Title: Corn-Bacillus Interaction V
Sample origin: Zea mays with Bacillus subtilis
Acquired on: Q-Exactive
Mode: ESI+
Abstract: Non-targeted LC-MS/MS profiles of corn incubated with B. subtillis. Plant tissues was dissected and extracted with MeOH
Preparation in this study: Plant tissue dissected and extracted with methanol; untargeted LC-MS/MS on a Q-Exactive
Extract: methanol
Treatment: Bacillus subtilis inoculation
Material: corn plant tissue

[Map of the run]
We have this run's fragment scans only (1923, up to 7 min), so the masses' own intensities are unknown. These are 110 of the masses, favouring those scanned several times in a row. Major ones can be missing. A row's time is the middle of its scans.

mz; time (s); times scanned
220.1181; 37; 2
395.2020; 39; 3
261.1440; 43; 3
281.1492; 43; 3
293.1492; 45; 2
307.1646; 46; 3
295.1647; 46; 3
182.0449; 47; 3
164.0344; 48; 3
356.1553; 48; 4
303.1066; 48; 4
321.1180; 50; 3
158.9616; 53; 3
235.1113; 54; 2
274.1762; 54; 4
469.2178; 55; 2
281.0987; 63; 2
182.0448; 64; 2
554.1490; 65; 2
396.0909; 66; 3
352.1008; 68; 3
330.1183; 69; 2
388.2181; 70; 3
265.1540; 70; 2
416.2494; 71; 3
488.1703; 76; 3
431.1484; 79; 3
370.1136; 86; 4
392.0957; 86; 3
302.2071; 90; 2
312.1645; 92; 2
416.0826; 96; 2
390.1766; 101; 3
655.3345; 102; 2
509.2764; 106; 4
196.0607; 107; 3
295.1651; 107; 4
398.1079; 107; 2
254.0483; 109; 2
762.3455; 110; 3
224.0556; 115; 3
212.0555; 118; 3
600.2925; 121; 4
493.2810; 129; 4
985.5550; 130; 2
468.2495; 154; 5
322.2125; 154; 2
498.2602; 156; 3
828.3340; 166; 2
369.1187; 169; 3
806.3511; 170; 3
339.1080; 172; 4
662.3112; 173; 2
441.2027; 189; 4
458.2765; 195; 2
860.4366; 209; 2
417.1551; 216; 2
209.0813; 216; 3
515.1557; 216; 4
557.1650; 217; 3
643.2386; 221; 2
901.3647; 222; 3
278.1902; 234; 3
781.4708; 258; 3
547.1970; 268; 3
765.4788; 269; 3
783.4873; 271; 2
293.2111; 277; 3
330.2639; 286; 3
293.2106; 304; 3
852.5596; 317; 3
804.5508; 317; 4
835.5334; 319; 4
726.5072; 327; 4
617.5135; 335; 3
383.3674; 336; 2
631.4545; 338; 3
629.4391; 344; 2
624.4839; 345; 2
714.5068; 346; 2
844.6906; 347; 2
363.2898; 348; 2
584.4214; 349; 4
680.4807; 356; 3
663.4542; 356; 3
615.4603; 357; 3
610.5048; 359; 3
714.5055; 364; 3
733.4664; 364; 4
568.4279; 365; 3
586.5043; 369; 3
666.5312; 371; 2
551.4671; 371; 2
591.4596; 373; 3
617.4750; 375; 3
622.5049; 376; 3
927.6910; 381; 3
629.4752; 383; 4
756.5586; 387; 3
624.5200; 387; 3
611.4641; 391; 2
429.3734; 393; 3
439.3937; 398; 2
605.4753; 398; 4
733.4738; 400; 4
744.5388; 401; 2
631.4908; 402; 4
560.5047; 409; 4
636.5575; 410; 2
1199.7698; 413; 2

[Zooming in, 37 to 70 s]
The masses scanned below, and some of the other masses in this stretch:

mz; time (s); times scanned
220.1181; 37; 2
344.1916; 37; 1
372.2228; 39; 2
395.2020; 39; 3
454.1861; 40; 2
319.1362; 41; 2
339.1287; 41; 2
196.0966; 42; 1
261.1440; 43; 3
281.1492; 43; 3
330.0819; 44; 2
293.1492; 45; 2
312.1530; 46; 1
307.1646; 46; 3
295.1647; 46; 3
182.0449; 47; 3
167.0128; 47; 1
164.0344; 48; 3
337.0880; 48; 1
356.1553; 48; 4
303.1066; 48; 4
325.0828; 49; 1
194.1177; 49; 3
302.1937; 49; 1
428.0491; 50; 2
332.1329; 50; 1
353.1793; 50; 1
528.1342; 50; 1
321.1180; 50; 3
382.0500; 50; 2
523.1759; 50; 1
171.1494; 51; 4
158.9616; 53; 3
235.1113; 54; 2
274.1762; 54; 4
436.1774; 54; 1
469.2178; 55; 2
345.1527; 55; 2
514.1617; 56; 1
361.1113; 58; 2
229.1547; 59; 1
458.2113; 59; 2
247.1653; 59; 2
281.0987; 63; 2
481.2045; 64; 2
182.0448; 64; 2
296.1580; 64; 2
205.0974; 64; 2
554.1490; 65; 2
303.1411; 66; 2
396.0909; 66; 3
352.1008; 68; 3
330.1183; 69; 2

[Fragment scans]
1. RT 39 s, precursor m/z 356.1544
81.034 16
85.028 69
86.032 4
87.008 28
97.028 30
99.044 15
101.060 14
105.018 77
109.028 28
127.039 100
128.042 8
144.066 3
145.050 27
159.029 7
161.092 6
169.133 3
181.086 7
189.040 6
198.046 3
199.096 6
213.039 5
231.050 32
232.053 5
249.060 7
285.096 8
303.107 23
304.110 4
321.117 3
Likely formula C13H22O10 ([M+NH4]+, ion C13H26NO10+).
Annotated peaks: 81.034 C5H5O+ | 85.028 C4H5O2+ | 87.008 C3H3O3+ | 97.028 C5H5O2+ | 99.044 C5H7O2+ | 101.060 C5H9O2+ | 105.018 C3H5O4+ | 109.028 C6H5O2+ | 127.039 C6H7O3+ | 145.050 C6H9O4+ | 159.029 C6H7O5+ | 181.086 C10H13O3+ | 189.040 C7H9O6+ | 199.096 C10H15O4+ | 285.096 C13H17O7+ | 303.107 C13H19O8+ (loss of 2 H2O + NH3)

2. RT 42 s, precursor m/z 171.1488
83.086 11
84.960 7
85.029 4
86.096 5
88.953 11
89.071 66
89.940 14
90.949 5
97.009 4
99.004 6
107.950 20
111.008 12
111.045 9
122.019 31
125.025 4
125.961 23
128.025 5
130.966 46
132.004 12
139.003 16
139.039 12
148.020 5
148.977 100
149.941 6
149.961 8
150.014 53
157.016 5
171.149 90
Tentative composition C9H19N2O+. The call may need more than this one scan. Much of the strong signal is not assigned to this ion.

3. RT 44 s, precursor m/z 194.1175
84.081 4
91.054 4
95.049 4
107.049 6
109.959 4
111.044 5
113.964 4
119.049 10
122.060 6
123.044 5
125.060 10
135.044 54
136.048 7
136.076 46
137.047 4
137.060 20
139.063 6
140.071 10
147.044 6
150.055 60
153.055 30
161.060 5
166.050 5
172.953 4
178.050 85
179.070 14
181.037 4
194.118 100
Composition C11H16NO2+; not identified further.
Annotated peaks: 84.081 C5H10N+ | 91.054 C7H7+ | 95.049 C6H7O+ (loss of C5H9NO) | 107.049 C7H7O+ (loss of C4H9NO) | 111.044 C6H7O2+ (loss of C5H9N) | 119.049 C8H7O+ (loss of C3H9NO) | 122.060 C7H8NO+ (loss of C4H8O) | 123.044 C7H7O2+ (loss of C4H9N) | 125.060 C7H9O2+ (loss of C4H7N) | 135.044 C8H7O2+ (loss of C3H9N) | 136.076 C8H10NO+ (loss of C3H6O) | 137.060 C8H9O2+ (loss of C3H7N) | 140.071 C7H10NO2+ (loss of C4H6) | 150.055 C8H8NO2+ (loss of C3H8) | 194.118 C11H16NO2+ (precursor)

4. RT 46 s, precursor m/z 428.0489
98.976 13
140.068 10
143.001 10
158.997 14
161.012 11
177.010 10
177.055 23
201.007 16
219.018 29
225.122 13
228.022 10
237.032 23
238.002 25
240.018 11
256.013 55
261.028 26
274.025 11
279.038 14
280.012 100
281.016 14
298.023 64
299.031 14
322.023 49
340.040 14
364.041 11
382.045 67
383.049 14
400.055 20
Likely metal adduct ion.

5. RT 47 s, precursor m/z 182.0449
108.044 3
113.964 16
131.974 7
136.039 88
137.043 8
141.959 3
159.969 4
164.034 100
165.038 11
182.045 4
[M+H]+ of C8H7NO4. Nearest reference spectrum DIBOA, O=C1C(O)Oc2ccccc2N1O; the fit is partial, so an isomer is as likely. Compound class: Organoheterocyclic compounds / Benzoxazines.
Annotated peaks: 108.044 C6H6NO+ (loss of C2H2O3) | 136.039 C7H6NO2+ (loss of CH2O2) | 164.034 C8H6NO3+ (loss of H2O) | 182.045 C8H8NO4+ (precursor)

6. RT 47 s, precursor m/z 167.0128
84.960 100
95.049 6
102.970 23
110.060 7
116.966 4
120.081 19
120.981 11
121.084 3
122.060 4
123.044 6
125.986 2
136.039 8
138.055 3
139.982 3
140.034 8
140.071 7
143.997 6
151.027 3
Probably not a sample metabolite as such: calcium adduct ion, CaC5H7N2O2+.

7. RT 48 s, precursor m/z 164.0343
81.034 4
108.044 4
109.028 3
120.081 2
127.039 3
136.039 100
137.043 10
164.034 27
Appears at about the same time as scan 5, and the two masses fit one molecule, C8H7NO4, as [M+H]+ there and [M+H-H2O]+ here. So this ion is probably C8H6NO3+.
Annotated peaks: 136.039 C7H6NO2+ (loss of CO) | 164.034 C8H6NO3+ (precursor)
Chance of each structure for C8H5NO3 [M+H]+: 6-hydroxy-1,3-benzoxazole-2-carbaldehyde, O=Cc1nc2ccc(O)cc2o1 (24%) | 5-hydroxy-1,3-benzoxazole-2-carbaldehyde, O=Cc1nc2cc(O)ccc2o1 (12%) | other (64%)

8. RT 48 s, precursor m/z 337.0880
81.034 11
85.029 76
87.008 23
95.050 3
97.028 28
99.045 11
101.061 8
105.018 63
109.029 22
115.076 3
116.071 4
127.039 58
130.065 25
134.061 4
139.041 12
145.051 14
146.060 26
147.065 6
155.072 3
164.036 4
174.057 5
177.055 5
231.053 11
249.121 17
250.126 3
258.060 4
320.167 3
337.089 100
Likely formula C14H18O8 ([M+Na]+, ion C14H18NaO8+). A better scan would help confirm this.
Annotated peaks: 81.034 C5H5O+ | 85.029 C4H5O2+ | 87.008 C3H3O3+ | 97.028 C5H5O2+ | 99.045 C5H7O2+ | 101.061 C5H9O2+ | 105.018 C3H5O4+ | 109.029 C6H5O2+ | 115.076 C6H11O2+ | 127.039 C6H7O3+ | 177.055 C10H9O3+ | 337.089 C14H18NaO8+ (precursor)

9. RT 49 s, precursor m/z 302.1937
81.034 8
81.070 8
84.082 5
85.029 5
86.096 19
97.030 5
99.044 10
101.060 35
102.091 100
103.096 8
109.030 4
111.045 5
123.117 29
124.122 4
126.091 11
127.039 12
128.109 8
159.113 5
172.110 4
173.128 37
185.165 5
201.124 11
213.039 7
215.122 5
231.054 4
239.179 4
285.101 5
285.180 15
By mass alone: 123.117 C9H15+, 86.096 C5H12N+, 81.070 C6H9+, 81.034 C5H5O+. Often a marker: 86.096 (leucine or isoleucine immonium); isomers are possible.

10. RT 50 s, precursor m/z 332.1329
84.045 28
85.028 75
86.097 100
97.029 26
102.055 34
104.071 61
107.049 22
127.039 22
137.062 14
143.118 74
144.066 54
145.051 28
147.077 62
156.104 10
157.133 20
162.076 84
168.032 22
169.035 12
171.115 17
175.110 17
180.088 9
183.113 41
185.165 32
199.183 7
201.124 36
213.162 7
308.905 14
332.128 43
Appears at about the same time as scan 8, and together they fit one molecule, C14H18O8, as [M+Na]+ there and [M+NH4]+ here. So this ion is probably C14H22NO8+.
Annotated peaks: 85.028 C4H5O2+ | 97.029 C5H5O2+ | 107.049 C7H7O+ | 127.039 C6H7O3+ | 162.076 C6H12NO4+ | 169.035 C4H9O7+

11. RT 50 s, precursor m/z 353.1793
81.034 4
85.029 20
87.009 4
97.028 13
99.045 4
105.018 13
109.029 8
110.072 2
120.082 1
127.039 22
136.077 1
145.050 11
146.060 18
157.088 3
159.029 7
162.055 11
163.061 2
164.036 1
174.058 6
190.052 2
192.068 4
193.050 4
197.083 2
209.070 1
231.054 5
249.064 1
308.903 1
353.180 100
Likely formula C14H26N4O5 ([M+Na]+, ion C14H26N4NaO5+). Another ion of the same compound would help confirm this.
Annotated peaks: 81.034 C5H5O+ | 85.029 C4H5O2+ | 87.009 C3H3O3+ | 97.028 C5H5O2+ | 99.045 C5H7O2+ | 105.018 C3H5O4+ | 109.029 C6H5O2+ | 110.072 C5H8N3+ | 120.082 C8H10N+ | 127.039 C6H7O3+ | 136.077 C8H10NO+ | 145.050 C6H9O4+ | 146.060 C9H8NO+ | 157.088 C11H11N+• | 159.029 C6H7O5+ | 162.055 C9H8NO2+ | 192.068 C13H8N2+• | 197.083 C11H9N4+ | 353.180 C14H26N4NaO5+ (precursor)

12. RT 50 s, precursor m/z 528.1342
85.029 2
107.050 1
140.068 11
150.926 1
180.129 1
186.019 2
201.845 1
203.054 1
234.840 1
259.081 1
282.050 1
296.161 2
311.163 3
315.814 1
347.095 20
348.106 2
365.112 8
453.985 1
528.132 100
Likely DIBOA + O-Hex-Hex, O=C1C(OC2OC(CO)C(OC3OC(CO)C(O)C(O)C3O)C(O)C2O)Oc2ccccc2N1O or a close isomer (C20H27NO14, [M+Na]+). Class: Benzoxazines. Another ion of the same compound would help confirm this.
Annotated peaks: 85.029 C4H5O2+ | 107.050 C7H7O+ | 140.068 C5H11NNaO2+ | 203.054 C8H11O6+ | 259.081 C11H15O7+ | 347.095 C12H20NaO10+ | 348.106 C15H19NNaO7+ | 365.112 C17H19NO8+• | 528.132 C20H27NNaO14+ (precursor)

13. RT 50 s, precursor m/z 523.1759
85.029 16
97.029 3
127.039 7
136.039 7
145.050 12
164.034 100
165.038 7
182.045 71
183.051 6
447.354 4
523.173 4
Appears at about the same time as scan 12, and together they fit one molecule, C20H27NO14, as [M+Na]+ there and [M+NH4]+ here. [M+NH4]+ of C20H27NO14: DIBOA + O-Hex-Hex, O=C1C(OC2OC(CO)C(OC3OC(CO)C(O)C(O)C3O)C(O)C2O)Oc2ccccc2N1O, or an isomer much like it. Class: Benzoxazines.
Annotated peaks: 85.029 C4H5O2+ | 127.039 C6H7O3+ | 136.039 C7H6NO2+ | 145.050 C6H9O4+ | 164.034 C8H6NO3+ | 182.045 C8H8NO4+ | 523.173 C20H31N2O14+ (precursor)
Chance of each structure for C20H27NO14 [M+NH4]+: DIBOA + O-Hex-Hex, O=C1C(OC2OC(CO)C(OC3OC(CO)C(O)C(O)C3O)C(O)C2O)Oc2ccccc2N1O (37%) | O=C1C(OC2OC(COC3OC(CO)C(O)C(O)C3O)C(O)C(O)C2O)Oc2ccccc2N1O (in silico) (3%) | other (60%)

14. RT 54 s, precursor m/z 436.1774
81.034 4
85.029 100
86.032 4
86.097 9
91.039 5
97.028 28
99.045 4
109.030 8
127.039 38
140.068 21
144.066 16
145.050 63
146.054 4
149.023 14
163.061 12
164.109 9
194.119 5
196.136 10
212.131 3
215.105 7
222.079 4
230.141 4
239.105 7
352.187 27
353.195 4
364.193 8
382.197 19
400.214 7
By mass alone: 144.066 C6H10NO3+, 86.097 C5H12N+, 85.029 C4H5O2+.

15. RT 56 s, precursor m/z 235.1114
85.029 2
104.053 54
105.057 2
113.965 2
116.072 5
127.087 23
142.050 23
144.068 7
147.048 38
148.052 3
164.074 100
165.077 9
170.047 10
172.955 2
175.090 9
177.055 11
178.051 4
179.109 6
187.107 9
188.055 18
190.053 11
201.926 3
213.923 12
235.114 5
Likely formula C9H18N2O3S ([M+H]+, ion C9H19N2O3S+). Class: Carboxylic acids and derivatives.
Annotated peaks: 104.053 C4H10NS+ | 127.087 C6H11N2O+ | 142.050 C6H8NO3+ | 147.048 C6H11O2S+ (loss of C3H8N2O) | 164.074 C6H14NO2S+ (loss of C3H5NO) | 175.090 C7H15N2OS+ (loss of C2H4O2) | 187.107 C8H15N2O3+ (loss of CH4S) | 190.053 C7H12NO3S+ (loss of C2H7N)

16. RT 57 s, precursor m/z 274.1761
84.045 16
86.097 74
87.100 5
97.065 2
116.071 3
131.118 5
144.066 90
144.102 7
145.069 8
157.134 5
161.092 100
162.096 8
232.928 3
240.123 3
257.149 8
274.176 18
Likely formula C12H23N3O4 ([M+H]+, ion C12H24N3O4+). Class: Carboxylic acids and derivatives.
Annotated peaks: 84.045 C4H6NO+ | 86.097 C5H12N+ | 131.118 C6H15N2O+ | 144.066 C6H10NO3+ | 144.102 C7H14NO2+ | 157.134 C8H17N2O+ | 161.092 C6H13N2O3+ | 257.149 C12H21N2O4+ (loss of NH3) | 274.176 C12H24N3O4+ (precursor)
Chance of each structure for C12H23N3O4 [M+H]+: COC(=O)C(CCC(N)=O)NC(=O)C(N)CC(C)C (in silico) (13%) | CCC(C)C(N)C(=O)NC(CCC(N)=O)C(=O)OC (in silico) (5%) | other (82%)

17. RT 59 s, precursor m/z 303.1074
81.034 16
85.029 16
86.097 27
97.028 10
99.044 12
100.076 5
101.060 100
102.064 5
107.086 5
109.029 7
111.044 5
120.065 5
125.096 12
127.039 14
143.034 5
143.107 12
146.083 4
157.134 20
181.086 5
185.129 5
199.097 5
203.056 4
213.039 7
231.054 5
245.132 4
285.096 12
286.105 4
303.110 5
This mass peaks at the same time as that of scan 1, and the two masses fit one molecule, C13H22O10, as [M+NH4]+ there and [M+H-2H2O]+ here. From this scan alone: Precursor loses H2O to 285.096. By mass alone: 143.107 C8H15O2+, 120.065 C4H10NO3+, 100.076 C5H10NO+, 86.097 C5H12N+, 85.029 C4H5O2+, 81.034 C5H5O+. Often a marker: 86.097 (leucine or isoleucine immonium); isomers are possible.

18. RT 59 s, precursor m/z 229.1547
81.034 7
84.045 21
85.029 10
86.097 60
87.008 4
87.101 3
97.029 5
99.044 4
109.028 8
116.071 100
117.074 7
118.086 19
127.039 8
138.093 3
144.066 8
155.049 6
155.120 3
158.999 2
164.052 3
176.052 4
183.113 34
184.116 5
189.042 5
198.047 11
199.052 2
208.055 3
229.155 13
Likely formula C11H20N2O3 ([M+H]+, ion C11H21N2O3+). Class: Carboxylic acids and derivatives.
Annotated peaks: 81.034 C5H5O+ | 84.045 C4H6NO+ | 85.029 C4H5O2+ | 86.097 C5H12N+ | 87.008 C3H3O3+ | 97.029 C5H5O2+ | 99.044 C5H7O2+ | 109.028 C6H5O2+ | 116.071 C5H10NO2+ | 118.086 C5H12NO2+ | 127.039 C6H7O3+ | 144.066 C6H10NO3+ (loss of C5H11N) | 183.113 C9H15N2O2+ (loss of C2H6O) | 229.155 C11H21N2O3+ (precursor)
Chance of each structure for C11H20N2O3 [M+H]+: Leucylproline, CC(C)CC(N)C(=O)N1CCCC1C(=O)O (7%) | H-Ile-Pro-OH, CCC(C)C(N)C(=O)N1CCCC1C(=O)O (4%) | other (89%)

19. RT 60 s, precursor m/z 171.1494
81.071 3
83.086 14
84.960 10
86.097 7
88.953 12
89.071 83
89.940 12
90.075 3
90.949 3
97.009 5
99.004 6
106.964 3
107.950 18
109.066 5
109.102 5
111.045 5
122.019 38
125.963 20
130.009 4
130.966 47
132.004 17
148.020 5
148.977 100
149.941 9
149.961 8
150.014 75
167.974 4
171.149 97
Tentative composition C9H19N2O+. A better scan would help confirm this. Much of the strong signal is not assigned to this ion.

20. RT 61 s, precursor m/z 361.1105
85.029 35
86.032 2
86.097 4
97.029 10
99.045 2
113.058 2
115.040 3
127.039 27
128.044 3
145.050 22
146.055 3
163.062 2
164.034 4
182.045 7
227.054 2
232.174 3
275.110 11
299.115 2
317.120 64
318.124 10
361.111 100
Likely formula C13H22O10 ([M+Na]+, ion C13H22NaO10+).
Annotated peaks: 85.029 C4H5O2+ | 97.029 C5H5O2+ | 127.039 C6H7O3+ | 145.050 C6H9O4+ | 275.110 C10H20NaO7+ (loss of C3H2O3) | 317.120 C12H22NaO8+ (loss of CO2) | 361.111 C13H22NaO10+ (precursor)

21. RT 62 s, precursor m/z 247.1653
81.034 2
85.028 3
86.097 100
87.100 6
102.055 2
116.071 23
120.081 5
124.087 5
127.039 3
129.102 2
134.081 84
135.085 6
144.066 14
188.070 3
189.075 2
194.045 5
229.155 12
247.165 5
Likely formula C11H22N2O4 ([M+H]+, ion C11H23N2O4+). Class: Carboxylic acids and derivatives.
Annotated peaks: 86.097 C5H12N+ | 116.071 C5H10NO2+ | 120.081 C8H10N+ | 134.081 C5H12NO3+ | 144.066 C6H10NO3+ | 229.155 C11H21N2O3+ (loss of H2O) | 247.165 C11H23N2O4+ (precursor)
Chance of each structure for C11H22N2O4 [M+H]+: CCC(C)C(N)C(=O)NC(C(=O)OC)C(C)O (in silico) (10%) | other (90%)

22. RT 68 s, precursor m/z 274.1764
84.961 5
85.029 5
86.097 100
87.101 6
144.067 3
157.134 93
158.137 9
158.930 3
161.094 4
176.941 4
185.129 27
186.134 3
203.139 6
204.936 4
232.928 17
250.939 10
Likely formula C12H23N3O4 ([M+H]+, ion C12H24N3O4+). Class: Polypeptides.
Annotated peaks: 85.029 C4H5O2+ | 86.097 C5H12N+ | 157.134 C8H17N2O+ | 185.129 C9H17N2O2+ (loss of C3H7NO2) | 203.139 C9H19N2O3+ (loss of C3H5NO)
Chance of each structure for C12H23N3O4 [M+H]+: Leu-Ala-Ala, CC(C)CC(N)C(=O)NC(C)C(=O)NC(C)C(=O)O (27%) | Ile-Ala-Ala, CCC(C)C(N)C(=O)NC(C)C(=O)NC(C)C(=O)O (11%) | Ala-Ile-Ala, CCC(C)C(NC(=O)C(C)N)C(=O)NC(C)C(=O)O (6%) | Ala-Leu-Ala, CC(C)CC(NC(=O)C(C)N)C(=O)NC(C)C(=O)O (4%) | other (52%)

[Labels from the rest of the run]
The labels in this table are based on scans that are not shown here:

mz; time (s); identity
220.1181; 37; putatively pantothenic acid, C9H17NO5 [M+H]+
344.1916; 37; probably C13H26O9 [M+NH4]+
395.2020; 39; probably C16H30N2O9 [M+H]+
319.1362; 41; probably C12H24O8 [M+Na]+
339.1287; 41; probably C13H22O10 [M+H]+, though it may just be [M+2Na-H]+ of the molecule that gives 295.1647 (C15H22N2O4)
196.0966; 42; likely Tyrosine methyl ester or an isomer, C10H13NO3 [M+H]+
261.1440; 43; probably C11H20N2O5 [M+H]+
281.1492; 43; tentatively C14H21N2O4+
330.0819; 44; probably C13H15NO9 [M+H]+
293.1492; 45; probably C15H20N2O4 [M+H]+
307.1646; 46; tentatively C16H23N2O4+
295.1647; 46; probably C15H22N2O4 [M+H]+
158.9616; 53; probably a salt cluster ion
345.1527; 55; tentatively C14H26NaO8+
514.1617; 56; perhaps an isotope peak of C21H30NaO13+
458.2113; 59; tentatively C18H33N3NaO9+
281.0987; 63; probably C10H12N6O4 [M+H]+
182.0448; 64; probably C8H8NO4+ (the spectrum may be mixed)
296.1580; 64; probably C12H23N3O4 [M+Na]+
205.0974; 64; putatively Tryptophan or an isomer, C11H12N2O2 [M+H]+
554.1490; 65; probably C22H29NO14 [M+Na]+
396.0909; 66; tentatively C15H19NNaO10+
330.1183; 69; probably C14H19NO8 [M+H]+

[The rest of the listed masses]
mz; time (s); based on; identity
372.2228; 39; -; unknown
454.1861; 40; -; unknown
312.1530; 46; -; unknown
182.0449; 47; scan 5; tentatively DIBOA or an isomer, C8H7NO4 [M+H]+
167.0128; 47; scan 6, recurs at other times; probably a calcium adduct ion (perhaps background, or a peak's tail)
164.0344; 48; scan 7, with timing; probably [M+H-H2O]+ of the molecule that gives 182.0449 (tentatively DIBOA or an isomer)
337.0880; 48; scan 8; probably C14H18O8 [M+Na]+
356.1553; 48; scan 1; probably C13H22O10 [M+NH4]+
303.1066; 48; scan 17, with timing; probably [M+H-2H2O]+ of the molecule that gives 356.1553 (C13H22O10)
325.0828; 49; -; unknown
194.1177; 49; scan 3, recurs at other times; C11H16NO2+ (perhaps background, or a peak's tail)
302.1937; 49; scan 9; unknown
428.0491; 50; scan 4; probably a metal adduct ion
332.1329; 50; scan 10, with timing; probably [M+NH4]+ of the molecule that gives 337.0880 (C14H18O8)
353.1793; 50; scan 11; probably C14H26N4O5 [M+Na]+
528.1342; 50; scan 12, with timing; probably [M+Na]+ of the molecule that gives 523.1759 (DIBOA + O-Hex-Hex or an isomer)
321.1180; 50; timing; probably [M+H-H2O]+ of the molecule that gives 356.1553 (C13H22O10)
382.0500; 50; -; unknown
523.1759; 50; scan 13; DIBOA + O-Hex-Hex or an isomer, C20H27NO14 [M+NH4]+
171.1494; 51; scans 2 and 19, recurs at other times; tentatively C9H19N2O+ (the spectrum may be mixed) (perhaps background, or a peak's tail)
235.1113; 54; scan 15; probably C9H18N2O3S [M+H]+
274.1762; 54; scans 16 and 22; probably C12H23N3O4 [M+H]+
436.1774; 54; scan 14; unknown
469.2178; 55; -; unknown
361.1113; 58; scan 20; probably C13H22O10 [M+Na]+
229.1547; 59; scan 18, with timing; probably [M+H-H2O]+ of the molecule that gives 247.1653 (C11H22N2O4)
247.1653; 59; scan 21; probably C11H22N2O4 [M+H]+
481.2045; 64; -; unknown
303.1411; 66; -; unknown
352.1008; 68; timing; probably [M+Na]+ of the molecule that gives 330.1183 (C14H19NO8)

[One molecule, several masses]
- At 47 s, 2 masses probably come from one molecule, tentatively DIBOA or an isomer (C8H7NO4): 182.0449 [M+H]+ and 164.0344 [M+H-H2O]+.
- At 48 s, 2 masses probably come from one molecule, C14H18O8: 337.0880 [M+Na]+ and 332.1329 [M+NH4]+.
- At 48 s, 3 masses probably come from one molecule, C13H22O10: 356.1553 [M+NH4]+, 321.1180 [M+H-H2O]+ and 303.1066 [M+H-2H2O]+.
- At 50 s, 2 masses probably come from one molecule, DIBOA + O-Hex-Hex or an isomer (C20H27NO14): 523.1759 [M+NH4]+ and 528.1342 [M+Na]+.
- At 59 s, 2 masses probably come from one molecule, C11H22N2O4: 247.1653 [M+H]+ and 229.1547 [M+H-H2O]+.
- At 69 s, 2 masses probably come from one molecule, C14H19NO8: 330.1183 [M+H]+ and 352.1008 [M+Na]+.